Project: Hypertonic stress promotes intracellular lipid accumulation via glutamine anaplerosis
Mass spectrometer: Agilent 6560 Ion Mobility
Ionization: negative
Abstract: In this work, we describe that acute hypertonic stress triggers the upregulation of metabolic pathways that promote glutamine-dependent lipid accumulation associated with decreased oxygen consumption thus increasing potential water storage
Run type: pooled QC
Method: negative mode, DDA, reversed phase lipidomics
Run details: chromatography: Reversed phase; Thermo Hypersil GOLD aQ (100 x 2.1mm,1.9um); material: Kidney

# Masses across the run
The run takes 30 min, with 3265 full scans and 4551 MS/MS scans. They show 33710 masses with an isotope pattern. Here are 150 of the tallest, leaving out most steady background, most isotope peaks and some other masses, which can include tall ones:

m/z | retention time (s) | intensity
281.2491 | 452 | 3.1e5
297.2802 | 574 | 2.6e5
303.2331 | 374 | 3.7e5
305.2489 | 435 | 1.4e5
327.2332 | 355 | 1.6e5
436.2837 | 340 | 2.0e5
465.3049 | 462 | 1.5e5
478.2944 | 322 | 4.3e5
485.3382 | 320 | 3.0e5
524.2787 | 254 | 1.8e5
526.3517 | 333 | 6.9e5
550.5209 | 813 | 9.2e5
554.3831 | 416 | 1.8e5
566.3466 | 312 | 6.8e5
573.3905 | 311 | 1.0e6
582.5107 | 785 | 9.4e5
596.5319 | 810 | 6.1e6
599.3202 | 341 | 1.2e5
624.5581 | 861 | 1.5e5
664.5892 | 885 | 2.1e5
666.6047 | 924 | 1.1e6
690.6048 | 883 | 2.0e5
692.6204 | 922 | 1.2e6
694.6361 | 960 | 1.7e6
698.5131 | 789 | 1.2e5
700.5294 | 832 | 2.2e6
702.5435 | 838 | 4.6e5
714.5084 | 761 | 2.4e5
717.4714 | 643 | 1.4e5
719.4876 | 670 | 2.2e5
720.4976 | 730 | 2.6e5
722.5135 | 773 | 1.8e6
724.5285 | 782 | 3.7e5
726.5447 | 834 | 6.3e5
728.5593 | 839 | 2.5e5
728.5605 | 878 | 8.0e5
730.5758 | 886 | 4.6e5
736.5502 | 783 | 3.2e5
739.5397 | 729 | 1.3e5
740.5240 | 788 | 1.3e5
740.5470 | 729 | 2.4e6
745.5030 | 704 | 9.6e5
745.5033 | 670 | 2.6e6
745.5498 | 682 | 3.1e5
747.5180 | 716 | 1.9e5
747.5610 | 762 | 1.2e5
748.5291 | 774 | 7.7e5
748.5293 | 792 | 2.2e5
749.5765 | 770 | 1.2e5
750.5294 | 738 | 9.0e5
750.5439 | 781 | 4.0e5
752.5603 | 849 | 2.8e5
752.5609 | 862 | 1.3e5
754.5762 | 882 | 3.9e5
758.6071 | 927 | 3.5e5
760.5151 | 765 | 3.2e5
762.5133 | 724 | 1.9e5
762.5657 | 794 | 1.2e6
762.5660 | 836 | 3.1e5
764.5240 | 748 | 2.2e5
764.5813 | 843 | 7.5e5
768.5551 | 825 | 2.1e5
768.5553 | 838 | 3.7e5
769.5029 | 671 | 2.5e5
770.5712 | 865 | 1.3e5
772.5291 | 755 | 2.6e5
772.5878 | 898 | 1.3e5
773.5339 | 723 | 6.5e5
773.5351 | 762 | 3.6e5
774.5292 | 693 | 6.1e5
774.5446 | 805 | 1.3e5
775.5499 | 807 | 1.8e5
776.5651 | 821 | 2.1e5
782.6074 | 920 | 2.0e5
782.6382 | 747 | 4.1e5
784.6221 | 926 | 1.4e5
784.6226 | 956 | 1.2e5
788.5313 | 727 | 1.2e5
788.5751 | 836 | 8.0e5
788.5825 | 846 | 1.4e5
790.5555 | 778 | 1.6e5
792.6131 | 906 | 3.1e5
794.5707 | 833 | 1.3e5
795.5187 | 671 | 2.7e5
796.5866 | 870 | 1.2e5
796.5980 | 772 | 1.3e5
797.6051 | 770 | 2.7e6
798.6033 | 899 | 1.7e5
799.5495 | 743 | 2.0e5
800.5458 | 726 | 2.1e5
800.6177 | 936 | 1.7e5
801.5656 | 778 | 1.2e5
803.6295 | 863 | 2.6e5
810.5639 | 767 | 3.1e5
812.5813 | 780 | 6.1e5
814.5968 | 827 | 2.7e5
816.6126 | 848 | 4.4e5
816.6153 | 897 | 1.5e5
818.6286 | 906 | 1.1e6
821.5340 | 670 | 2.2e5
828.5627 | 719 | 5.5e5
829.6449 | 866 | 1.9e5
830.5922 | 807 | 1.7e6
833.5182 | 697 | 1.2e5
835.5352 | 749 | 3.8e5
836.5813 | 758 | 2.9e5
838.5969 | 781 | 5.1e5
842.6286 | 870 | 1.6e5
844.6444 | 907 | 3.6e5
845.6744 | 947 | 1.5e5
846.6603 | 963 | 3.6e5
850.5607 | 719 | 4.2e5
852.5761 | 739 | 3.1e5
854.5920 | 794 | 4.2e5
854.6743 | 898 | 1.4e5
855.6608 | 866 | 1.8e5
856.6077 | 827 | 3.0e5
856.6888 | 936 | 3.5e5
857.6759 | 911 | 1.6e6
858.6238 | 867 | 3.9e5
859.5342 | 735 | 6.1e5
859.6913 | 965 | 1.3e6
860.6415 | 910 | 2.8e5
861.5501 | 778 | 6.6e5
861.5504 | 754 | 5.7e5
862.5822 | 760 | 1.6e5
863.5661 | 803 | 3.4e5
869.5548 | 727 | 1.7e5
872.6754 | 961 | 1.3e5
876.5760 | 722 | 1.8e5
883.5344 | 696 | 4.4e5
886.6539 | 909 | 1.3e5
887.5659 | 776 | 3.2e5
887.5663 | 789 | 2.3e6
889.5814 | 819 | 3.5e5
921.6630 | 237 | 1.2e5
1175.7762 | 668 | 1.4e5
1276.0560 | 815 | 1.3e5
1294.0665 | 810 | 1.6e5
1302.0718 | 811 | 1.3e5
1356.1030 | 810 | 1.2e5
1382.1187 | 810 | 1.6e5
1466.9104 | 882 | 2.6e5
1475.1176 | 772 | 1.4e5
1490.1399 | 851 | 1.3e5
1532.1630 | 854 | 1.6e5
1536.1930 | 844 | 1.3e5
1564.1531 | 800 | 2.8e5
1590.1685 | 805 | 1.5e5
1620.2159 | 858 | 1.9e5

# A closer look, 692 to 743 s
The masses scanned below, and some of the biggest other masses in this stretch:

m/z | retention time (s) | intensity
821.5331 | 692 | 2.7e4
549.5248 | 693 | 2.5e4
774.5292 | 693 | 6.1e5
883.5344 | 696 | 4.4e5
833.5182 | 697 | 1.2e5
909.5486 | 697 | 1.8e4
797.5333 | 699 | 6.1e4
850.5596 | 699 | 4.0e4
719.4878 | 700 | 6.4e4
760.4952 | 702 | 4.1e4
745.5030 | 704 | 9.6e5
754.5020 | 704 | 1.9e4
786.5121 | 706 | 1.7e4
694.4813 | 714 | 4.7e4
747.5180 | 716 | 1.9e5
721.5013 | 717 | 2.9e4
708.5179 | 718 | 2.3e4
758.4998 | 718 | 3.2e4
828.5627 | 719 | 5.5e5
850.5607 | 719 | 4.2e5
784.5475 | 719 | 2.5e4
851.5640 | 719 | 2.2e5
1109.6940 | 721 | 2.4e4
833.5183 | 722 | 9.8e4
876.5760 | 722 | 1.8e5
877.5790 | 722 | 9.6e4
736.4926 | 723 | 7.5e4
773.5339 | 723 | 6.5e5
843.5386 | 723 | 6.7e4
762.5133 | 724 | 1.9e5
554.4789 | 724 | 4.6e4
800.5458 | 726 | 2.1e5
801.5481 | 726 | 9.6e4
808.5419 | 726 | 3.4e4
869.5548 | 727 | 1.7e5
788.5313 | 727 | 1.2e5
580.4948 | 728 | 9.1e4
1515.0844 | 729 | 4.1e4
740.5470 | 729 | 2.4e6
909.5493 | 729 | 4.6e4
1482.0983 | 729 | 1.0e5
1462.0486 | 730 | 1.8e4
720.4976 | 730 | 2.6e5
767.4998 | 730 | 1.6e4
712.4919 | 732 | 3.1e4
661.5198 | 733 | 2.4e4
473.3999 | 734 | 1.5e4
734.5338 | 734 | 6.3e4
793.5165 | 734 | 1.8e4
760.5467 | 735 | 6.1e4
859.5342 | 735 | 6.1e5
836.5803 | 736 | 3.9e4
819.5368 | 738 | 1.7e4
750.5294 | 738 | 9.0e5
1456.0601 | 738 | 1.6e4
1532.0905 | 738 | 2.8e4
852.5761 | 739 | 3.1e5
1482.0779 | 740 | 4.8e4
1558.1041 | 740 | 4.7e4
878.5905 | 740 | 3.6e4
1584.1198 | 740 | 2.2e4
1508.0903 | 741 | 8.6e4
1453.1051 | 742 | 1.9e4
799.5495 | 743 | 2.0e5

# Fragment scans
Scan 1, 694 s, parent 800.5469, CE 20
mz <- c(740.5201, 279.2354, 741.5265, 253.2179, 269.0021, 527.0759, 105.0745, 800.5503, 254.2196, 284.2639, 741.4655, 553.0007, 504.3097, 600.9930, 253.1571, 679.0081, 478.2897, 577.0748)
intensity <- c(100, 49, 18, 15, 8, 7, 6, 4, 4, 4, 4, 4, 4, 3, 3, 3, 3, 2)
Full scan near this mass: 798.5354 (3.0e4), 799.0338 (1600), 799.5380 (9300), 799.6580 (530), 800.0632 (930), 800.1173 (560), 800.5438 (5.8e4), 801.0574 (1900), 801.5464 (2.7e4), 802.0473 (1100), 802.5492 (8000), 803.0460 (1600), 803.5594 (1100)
C43H79NO10P-; most likely C42H78NO8P as [M+HCOO]-. No structure assigned. Confidence 0.93. Likely class: Glycerophospholipids. A better scan would help confirm this.
Peak formulas, by exact mass: 800.5503: C43H79NO10P- precursor; 741.5265: C41H76NO8P-•; 740.5201: C41H75NO8P-

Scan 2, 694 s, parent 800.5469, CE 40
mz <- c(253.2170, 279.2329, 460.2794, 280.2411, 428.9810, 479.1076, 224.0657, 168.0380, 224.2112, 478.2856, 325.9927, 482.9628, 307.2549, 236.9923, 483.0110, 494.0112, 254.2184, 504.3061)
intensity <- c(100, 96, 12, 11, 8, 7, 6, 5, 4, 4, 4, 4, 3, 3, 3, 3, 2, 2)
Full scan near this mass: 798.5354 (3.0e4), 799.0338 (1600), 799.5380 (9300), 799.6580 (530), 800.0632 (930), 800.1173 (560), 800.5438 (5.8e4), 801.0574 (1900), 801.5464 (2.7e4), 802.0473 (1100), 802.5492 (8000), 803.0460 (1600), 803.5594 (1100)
C43H79NO10P-; most likely C42H78NO8P as [M+HCOO]-. No structure assigned. Confidence 0.96. Likely class: Glycerophospholipids.
Peak formulas, by exact mass: 279.2329: C18H31O2-; 253.2170: C16H29O2-

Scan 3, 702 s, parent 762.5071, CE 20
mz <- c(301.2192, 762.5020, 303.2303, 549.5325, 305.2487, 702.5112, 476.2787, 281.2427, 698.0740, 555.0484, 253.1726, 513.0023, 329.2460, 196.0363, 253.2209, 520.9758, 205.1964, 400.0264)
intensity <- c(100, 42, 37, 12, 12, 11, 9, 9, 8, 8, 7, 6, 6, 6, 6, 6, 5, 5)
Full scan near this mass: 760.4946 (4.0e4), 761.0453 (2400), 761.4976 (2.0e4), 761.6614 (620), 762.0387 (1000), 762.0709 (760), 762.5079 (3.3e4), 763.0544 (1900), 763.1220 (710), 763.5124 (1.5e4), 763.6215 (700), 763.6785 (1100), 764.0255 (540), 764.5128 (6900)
Best ion formula, uncertain: C43H73NO8P-. This ion alone may not settle the call.

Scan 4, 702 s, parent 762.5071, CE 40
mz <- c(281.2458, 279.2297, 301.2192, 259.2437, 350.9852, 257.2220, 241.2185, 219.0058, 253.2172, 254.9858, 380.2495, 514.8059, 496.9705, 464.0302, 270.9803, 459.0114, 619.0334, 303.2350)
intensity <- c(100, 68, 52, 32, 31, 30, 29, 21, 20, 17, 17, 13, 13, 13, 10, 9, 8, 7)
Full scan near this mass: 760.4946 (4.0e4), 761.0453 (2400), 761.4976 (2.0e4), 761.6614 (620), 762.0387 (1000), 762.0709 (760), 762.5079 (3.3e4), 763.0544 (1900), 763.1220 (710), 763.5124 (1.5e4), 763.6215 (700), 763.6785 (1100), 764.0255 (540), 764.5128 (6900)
Best ion formula, uncertain: C43H73NO8P-. This ion alone may not settle the call.

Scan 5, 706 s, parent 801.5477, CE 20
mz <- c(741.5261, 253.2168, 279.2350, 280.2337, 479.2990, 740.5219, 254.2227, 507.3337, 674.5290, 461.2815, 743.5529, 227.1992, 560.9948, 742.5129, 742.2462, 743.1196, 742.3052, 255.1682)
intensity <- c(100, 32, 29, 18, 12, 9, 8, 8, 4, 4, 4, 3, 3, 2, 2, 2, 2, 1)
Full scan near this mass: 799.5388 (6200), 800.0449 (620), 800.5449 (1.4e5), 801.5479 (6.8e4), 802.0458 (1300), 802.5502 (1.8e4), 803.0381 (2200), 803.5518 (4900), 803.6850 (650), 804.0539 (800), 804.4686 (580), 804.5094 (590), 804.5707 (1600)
Composition C43H79NO10P-; not identified further. The selected precursor is its M+1 isotope peak.

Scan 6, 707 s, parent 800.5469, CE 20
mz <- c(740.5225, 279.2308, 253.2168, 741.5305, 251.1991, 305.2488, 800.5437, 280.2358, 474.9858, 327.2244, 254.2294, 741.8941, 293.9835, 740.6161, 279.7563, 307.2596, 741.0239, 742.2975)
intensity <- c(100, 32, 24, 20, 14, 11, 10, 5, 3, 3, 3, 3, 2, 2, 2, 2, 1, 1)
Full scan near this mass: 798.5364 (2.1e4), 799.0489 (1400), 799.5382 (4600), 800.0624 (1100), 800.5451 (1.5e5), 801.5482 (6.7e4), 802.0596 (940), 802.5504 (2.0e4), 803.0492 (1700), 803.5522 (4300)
The fragments point to phosphatidylcholine: PC 16:1_18:2, C42H78NO8P, [M+HCOO]-. Double-bond positions are not determined.
Peak formulas, by exact mass: 800.5437: C43H79NO10P- precursor; 741.5305: C41H76NO8P-•; 740.5225: C41H75NO8P-; 253.2168: C16H29O2-

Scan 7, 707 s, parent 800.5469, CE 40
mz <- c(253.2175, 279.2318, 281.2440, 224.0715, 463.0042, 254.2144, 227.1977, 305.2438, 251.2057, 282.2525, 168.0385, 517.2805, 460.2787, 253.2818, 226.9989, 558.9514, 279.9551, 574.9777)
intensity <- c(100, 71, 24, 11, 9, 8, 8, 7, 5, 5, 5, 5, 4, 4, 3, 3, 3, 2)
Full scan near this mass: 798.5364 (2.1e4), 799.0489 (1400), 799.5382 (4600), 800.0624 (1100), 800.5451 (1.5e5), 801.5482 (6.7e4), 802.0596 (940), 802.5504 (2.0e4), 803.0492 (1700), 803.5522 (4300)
Lipid PC 34:3 (C42H78NO8P, [M+HCOO]-); chains and positions are not fixed. A better scan would help confirm this. Confidence 0.93.
Peak formulas, by exact mass: 279.2318: C18H31O2-; 253.2175: C16H29O2-; 224.0715: C14H10NO2-

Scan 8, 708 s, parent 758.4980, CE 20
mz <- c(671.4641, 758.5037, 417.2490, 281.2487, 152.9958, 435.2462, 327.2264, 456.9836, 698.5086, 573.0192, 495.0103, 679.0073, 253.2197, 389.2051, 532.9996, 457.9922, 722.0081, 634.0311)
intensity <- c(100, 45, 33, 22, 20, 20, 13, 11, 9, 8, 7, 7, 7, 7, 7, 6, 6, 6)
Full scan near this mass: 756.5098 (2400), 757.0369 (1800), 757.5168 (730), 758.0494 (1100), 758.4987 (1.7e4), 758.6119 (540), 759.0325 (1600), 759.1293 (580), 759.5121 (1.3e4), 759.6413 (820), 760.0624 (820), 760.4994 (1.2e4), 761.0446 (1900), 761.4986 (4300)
Composition C40H73NO10P-; not identified further. Confidence 0.99. Likely class: Glycerophospholipids.
Peak formulas, by exact mass: 758.5037: C40H73NO10P- precursor; 671.4641: C37H68O8P-; 281.2487: C18H33O2-; 152.9958: C3H6O5P-

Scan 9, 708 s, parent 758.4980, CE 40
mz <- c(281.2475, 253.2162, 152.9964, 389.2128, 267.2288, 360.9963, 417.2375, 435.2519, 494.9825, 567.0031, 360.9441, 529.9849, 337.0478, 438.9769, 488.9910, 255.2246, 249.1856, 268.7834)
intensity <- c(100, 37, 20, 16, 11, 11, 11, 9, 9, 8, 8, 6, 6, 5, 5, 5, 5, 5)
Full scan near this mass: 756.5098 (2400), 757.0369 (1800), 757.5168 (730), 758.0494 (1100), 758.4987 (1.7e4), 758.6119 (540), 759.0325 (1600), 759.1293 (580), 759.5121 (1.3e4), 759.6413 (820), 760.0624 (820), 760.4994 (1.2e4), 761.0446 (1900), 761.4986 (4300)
Composition C40H73NO10P-; not identified further. Confidence 0.99. Likely class: Glycerophospholipids.
Peak formulas, by exact mass: 435.2519: C21H40O7P-; 389.2128: C29H27N-•; 337.0478: C15H14O7P-; 281.2475: C18H33O2-; 253.2162: C16H29O2-; 249.1856: C16H25O2-

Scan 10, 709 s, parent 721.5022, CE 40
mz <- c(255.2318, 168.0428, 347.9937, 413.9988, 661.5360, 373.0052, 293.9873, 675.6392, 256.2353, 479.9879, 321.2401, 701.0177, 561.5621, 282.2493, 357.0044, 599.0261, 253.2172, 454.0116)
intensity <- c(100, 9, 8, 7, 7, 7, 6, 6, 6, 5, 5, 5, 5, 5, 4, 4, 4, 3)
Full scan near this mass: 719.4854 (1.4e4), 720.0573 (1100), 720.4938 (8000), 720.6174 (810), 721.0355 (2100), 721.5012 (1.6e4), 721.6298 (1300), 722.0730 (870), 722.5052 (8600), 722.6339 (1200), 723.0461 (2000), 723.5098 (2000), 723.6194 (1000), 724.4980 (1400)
C38H74O10P-; most likely C38H75O10P as [M-H]-. No structure assigned. Confidence 0.96. Likely class: Glycerophospholipids.
Peak formulas, by exact mass: 255.2318: C16H31O2-

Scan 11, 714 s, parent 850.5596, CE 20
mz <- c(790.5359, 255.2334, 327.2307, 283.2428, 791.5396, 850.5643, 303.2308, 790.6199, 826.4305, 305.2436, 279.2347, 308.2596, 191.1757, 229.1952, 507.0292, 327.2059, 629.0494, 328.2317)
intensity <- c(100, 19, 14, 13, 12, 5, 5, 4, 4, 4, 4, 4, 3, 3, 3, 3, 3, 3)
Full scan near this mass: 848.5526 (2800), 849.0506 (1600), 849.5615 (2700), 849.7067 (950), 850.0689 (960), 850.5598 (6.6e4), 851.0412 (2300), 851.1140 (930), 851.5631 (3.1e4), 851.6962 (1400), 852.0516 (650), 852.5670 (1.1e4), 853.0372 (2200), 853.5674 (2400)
Tentatively the lipid PC 38:6 (C46H80NO8P, [M+HCOO]-). A better scan would help confirm this. Confidence 0.55.
Peak formulas, by exact mass: 850.5643: C47H81NO10P- precursor; 790.5359: C45H77NO8P-; 327.2307: C15H36O5P-; 283.2428: C21H31-

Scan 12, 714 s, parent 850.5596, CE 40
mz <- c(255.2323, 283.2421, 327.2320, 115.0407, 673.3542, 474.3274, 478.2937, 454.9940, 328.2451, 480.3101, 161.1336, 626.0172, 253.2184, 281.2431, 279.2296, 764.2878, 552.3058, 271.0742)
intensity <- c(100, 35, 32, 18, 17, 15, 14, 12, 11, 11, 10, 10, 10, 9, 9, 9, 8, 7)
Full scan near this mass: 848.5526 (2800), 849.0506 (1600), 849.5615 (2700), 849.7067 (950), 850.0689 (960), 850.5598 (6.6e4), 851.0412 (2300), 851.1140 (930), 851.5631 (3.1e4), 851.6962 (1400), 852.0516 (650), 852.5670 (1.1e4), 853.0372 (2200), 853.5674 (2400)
Tentatively the lipid PC 38:6 (C46H80NO8P, [M+HCOO]-). Confidence 0.59.
Peak formulas, by exact mass: 480.3101: C30H42NO4-; 478.2937: C23H45NO7P-; 327.2320: C22H31O2-; 283.2421: C21H31-; 255.2323: C16H31O2-; 161.1336: C12H17-; 115.0407: C5H7O3-

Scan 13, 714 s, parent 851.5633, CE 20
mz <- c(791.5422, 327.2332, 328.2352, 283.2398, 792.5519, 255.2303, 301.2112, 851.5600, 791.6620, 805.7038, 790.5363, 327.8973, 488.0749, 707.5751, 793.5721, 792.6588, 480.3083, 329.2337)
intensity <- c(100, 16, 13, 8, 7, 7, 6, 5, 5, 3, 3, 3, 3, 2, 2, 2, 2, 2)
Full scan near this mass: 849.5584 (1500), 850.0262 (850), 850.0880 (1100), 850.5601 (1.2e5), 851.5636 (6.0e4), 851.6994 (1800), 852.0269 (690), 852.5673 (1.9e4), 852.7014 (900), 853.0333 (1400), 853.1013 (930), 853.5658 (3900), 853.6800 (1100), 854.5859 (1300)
Tentatively the lipid PC 38:6 (C46H80NO8P, [M+HCOO]-). The selected precursor is its M+1 isotope peak. Confidence 0.55.

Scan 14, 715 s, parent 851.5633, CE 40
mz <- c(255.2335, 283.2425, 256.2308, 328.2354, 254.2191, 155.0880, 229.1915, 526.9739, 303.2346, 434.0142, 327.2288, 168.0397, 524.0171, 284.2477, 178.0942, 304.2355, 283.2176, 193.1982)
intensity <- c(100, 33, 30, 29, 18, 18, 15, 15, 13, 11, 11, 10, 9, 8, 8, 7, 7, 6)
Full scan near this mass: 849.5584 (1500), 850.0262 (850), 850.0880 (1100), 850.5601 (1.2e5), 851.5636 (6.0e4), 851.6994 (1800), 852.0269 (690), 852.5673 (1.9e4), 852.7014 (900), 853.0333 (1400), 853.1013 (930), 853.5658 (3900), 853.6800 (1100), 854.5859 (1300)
Best ion formula, uncertain: C47H81NO10P-. The selected precursor is its M+1 isotope peak.

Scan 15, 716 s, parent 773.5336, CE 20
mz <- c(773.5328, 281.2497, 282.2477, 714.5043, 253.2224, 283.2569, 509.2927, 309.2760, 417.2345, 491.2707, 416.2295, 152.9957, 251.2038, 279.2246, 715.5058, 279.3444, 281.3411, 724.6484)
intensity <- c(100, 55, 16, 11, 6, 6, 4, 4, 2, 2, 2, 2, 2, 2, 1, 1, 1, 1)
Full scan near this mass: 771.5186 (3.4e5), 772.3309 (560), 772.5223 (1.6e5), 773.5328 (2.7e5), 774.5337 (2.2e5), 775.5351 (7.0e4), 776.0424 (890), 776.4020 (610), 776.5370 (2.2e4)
Composition C42H78O10P-; not identified further. A better scan would help confirm this.

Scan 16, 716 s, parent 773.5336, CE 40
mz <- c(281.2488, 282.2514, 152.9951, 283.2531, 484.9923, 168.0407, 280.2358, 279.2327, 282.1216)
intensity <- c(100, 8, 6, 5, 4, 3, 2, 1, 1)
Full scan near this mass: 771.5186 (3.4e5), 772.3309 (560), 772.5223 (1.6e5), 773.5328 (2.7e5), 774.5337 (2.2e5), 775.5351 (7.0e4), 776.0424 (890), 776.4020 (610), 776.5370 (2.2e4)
Level 3: PG 18:1_18:1 | C42H79O10P | [M-H]-.
Peak formulas, by exact mass: 152.9951: C3H6O5P-

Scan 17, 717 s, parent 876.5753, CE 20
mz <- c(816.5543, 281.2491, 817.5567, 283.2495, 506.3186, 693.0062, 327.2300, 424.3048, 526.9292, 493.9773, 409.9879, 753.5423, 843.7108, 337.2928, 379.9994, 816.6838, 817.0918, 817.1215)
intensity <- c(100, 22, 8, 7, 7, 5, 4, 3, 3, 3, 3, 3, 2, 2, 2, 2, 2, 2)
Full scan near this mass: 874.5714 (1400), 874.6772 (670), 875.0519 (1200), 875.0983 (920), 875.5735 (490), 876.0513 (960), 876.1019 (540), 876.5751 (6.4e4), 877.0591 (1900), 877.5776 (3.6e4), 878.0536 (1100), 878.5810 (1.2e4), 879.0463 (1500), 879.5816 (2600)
PC 18:1_22:6, C48H82NO8P, [M+HCOO]-; phosphatidylcholine by its class-specific fragments. Double-bond positions are not determined.
Peak formulas, by exact mass: 816.5543: C47H79NO8P-

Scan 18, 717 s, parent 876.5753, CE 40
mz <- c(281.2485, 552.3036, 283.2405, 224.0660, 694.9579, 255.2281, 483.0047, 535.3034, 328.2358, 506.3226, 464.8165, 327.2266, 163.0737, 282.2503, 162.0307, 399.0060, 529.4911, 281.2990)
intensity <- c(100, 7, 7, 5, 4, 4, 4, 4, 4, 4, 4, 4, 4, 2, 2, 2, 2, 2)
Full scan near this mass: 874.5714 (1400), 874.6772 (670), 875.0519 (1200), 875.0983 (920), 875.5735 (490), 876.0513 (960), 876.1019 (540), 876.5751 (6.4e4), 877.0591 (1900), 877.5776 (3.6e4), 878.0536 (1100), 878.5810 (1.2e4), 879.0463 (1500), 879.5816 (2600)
Best ion formula, uncertain: C49H83NO10P-. Confidence 0.85. Likely class: Glycerophospholipids.
Peak formulas, by exact mass: 535.3034: C26H48O9P-; 281.2485: C18H33O2-

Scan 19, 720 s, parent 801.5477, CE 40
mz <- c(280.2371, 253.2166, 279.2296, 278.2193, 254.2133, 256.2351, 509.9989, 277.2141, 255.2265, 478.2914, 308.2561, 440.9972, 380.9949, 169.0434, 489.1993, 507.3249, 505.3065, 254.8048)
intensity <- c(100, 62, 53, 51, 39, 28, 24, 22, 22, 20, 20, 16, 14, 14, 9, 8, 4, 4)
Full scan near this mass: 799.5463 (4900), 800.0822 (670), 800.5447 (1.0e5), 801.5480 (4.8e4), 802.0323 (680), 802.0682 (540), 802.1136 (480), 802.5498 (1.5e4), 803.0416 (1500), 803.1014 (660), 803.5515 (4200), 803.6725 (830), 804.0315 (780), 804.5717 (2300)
Composition C43H79NO10P-; not identified further. The selected precursor is its M+1 isotope peak.

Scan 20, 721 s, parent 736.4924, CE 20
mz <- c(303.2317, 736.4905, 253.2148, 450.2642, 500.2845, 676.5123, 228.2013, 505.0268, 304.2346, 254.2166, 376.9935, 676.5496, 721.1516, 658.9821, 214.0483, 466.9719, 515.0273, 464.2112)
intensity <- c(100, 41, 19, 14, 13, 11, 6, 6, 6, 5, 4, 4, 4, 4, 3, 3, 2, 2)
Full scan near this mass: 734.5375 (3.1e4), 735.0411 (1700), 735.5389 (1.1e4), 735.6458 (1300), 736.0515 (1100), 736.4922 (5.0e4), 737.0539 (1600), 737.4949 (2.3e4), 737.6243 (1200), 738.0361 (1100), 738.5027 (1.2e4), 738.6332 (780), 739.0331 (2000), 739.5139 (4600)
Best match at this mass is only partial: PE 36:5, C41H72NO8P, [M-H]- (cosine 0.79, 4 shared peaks).

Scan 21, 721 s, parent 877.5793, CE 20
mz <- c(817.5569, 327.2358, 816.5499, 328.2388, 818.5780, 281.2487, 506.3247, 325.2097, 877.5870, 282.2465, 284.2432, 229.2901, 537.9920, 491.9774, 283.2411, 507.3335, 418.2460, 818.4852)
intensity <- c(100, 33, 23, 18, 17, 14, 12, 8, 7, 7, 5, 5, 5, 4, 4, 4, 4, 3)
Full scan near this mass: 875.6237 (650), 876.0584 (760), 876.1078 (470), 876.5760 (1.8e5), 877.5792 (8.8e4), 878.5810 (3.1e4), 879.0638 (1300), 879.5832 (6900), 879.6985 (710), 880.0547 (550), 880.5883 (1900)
Best ion formula, uncertain: C49H83NO10P-. The selected precursor is its M+1 isotope peak.

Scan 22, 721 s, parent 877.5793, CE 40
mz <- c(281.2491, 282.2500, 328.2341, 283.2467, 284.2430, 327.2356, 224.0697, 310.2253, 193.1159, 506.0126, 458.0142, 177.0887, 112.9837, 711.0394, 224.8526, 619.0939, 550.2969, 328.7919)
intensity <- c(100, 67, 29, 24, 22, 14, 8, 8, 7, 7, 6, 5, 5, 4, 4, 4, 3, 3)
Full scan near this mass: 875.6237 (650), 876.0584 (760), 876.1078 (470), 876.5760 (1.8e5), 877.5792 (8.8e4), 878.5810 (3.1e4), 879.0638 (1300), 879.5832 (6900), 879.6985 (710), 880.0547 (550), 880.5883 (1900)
Best ion formula, uncertain: C49H83NO10P-. The selected precursor is its M+1 isotope peak.

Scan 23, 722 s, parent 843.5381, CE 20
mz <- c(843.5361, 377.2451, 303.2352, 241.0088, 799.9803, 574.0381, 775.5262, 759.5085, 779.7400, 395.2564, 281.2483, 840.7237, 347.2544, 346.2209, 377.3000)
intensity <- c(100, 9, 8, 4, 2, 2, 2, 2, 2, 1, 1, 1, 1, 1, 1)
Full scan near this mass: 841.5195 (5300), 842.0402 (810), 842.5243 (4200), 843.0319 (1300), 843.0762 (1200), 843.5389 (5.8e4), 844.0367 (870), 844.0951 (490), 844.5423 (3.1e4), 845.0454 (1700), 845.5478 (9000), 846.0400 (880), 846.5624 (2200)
Composition C45H80O12P-; not identified further. A better scan would help confirm this.

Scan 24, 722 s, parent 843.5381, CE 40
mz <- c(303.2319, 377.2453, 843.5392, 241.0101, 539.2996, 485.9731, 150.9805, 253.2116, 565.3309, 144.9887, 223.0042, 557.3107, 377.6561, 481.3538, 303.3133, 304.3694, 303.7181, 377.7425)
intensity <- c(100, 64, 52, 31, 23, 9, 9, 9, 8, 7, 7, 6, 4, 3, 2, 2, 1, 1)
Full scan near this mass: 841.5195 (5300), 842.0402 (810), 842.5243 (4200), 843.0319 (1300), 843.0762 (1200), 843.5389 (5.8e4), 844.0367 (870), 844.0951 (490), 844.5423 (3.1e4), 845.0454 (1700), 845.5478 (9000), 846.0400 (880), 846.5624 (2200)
Composition C45H80O12P-; not identified further. Confidence 1.00. Likely class: Glycerophospholipids.
Peak formulas, by exact mass: 843.5392: C45H80O12P- precursor; 377.2453: C19H38O5P-; 303.2319: C20H31O2-; 150.9805: C3H4O5P-

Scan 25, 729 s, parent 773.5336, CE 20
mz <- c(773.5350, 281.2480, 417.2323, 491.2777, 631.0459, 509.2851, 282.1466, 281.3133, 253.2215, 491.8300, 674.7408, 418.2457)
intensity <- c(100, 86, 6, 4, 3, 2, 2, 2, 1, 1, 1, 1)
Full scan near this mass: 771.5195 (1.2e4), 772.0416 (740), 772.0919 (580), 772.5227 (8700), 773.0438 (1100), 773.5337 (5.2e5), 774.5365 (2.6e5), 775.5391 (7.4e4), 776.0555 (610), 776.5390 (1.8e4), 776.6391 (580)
C42H78O10P-; most likely C42H79O10P as [M-H]-. No structure assigned. Confidence 0.91. Likely class: Glycerophospholipids.
Peak formulas, by exact mass: 773.5350: C42H78O10P- precursor; 491.2777: C24H44O8P-; 281.2480: C18H33O2-

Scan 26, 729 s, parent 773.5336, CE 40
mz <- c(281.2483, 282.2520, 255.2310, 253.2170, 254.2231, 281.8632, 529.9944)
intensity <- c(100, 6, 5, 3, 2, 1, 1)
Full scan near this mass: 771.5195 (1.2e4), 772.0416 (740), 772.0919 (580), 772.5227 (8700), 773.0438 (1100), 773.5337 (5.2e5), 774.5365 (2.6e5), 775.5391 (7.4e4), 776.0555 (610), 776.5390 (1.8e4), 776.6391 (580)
C42H78O10P-; most likely C42H79O10P as [M-H]-. No structure assigned. Confidence 0.91. Likely class: Glycerophospholipids.
Peak formulas, by exact mass: 281.2483: C18H33O2-

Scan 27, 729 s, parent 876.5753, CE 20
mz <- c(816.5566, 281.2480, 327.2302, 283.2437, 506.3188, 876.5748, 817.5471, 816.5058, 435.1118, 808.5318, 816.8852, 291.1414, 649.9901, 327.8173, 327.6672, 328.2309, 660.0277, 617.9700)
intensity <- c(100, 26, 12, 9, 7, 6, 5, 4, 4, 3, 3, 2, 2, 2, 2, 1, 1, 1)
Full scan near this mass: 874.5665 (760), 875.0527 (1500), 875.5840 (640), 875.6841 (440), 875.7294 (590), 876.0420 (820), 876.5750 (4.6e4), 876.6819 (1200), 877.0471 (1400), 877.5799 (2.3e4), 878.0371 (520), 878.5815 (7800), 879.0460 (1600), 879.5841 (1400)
Level 3: PC 18:1_22:6 | C48H82NO8P | [M+HCOO]-.
Peak formulas, by exact mass: 876.5748: C49H83NO10P- precursor; 327.2302: C15H36O5P-; 281.2480: C18H33O2-

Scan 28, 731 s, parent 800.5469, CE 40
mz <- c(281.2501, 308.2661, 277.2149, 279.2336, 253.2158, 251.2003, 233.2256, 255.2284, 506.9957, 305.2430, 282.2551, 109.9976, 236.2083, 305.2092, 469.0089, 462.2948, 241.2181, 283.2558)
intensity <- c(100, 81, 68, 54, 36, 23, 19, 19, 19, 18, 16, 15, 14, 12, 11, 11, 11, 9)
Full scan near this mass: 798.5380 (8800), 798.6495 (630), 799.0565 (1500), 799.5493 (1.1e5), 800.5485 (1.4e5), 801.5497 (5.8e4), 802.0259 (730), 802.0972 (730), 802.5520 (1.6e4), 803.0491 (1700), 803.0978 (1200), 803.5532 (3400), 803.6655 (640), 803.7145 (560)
Best ion formula, uncertain: C43H79NO10P-.

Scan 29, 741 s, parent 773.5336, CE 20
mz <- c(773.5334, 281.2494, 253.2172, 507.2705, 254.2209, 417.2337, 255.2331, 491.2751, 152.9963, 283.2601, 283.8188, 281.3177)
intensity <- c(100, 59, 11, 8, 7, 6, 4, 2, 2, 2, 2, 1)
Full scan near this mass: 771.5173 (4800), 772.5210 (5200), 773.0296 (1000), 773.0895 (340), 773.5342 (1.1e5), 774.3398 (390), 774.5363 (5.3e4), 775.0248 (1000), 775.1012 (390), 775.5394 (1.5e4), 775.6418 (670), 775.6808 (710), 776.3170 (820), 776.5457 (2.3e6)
Fragments are those of a phosphatidylglycerol (or its isomer BMP). Mass fits PG 18:1_18:1, C42H79O10P, as [M-H]-.
Peak formulas, by exact mass: 773.5334: C42H78O10P- precursor; 507.2705: C24H44O9P-; 491.2751: C24H44O8P-; 255.2331: C16H31O2-; 253.2172: C16H29O2-

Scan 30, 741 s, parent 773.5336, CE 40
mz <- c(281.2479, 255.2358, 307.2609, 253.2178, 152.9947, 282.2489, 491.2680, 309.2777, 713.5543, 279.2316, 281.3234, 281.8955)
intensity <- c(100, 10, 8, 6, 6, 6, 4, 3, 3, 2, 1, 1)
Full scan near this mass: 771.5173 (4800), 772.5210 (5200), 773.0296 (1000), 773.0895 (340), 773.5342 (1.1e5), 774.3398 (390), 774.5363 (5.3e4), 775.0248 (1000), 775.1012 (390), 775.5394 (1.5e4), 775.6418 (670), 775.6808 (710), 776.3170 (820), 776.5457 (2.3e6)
[M-H]- of PG 18:1_18:1, C42H79O10P (rule-based lipid annotation).
Peak formulas, by exact mass: 281.2479: C18H33O2-; 152.9947: C3H6O5P-

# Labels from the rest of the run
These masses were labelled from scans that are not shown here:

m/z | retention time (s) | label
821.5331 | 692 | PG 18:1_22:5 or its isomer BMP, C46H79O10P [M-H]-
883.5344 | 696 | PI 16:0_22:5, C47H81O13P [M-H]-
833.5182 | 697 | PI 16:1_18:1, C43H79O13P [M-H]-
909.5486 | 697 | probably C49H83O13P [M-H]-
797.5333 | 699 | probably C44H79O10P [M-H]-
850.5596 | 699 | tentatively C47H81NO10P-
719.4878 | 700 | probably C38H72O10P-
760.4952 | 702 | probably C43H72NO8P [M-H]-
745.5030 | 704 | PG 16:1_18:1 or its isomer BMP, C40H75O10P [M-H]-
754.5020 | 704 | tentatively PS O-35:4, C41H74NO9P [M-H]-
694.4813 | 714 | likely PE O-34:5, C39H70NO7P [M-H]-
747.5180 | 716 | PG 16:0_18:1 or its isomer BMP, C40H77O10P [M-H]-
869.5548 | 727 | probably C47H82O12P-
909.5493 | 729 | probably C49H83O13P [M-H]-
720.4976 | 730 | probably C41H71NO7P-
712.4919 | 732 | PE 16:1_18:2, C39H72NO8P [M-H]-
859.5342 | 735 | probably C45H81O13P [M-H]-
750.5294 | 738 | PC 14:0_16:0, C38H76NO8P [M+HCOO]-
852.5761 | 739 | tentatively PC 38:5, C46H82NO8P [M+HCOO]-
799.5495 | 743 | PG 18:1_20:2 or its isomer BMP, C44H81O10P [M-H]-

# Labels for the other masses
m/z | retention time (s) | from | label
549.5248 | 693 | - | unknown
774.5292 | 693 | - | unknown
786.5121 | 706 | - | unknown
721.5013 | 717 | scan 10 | probably C38H75O10P [M-H]-
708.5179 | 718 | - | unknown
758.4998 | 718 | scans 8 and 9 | C40H73NO10P-
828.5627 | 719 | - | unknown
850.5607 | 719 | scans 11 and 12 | tentatively PC 38:6, C46H80NO8P [M+HCOO]-
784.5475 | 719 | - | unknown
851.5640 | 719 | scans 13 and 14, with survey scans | probably an isotope peak of 850.5607
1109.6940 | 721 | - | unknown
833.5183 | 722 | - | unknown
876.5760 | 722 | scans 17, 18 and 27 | PC 18:1_22:6, C48H82NO8P [M+HCOO]-
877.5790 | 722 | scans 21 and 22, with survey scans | probably an isotope peak of 876.5760
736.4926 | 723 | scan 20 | unknown
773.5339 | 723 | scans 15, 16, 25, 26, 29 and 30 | PG 18:1_18:1 or its isomer BMP, C42H79O10P [M-H]-
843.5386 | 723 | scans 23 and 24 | probably C45H80O12P-
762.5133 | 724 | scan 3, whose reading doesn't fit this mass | unknown
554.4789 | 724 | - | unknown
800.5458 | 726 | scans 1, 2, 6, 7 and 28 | PC 16:1_18:2, C42H78NO8P [M+HCOO]-
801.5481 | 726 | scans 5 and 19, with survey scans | probably an isotope peak of 800.5458
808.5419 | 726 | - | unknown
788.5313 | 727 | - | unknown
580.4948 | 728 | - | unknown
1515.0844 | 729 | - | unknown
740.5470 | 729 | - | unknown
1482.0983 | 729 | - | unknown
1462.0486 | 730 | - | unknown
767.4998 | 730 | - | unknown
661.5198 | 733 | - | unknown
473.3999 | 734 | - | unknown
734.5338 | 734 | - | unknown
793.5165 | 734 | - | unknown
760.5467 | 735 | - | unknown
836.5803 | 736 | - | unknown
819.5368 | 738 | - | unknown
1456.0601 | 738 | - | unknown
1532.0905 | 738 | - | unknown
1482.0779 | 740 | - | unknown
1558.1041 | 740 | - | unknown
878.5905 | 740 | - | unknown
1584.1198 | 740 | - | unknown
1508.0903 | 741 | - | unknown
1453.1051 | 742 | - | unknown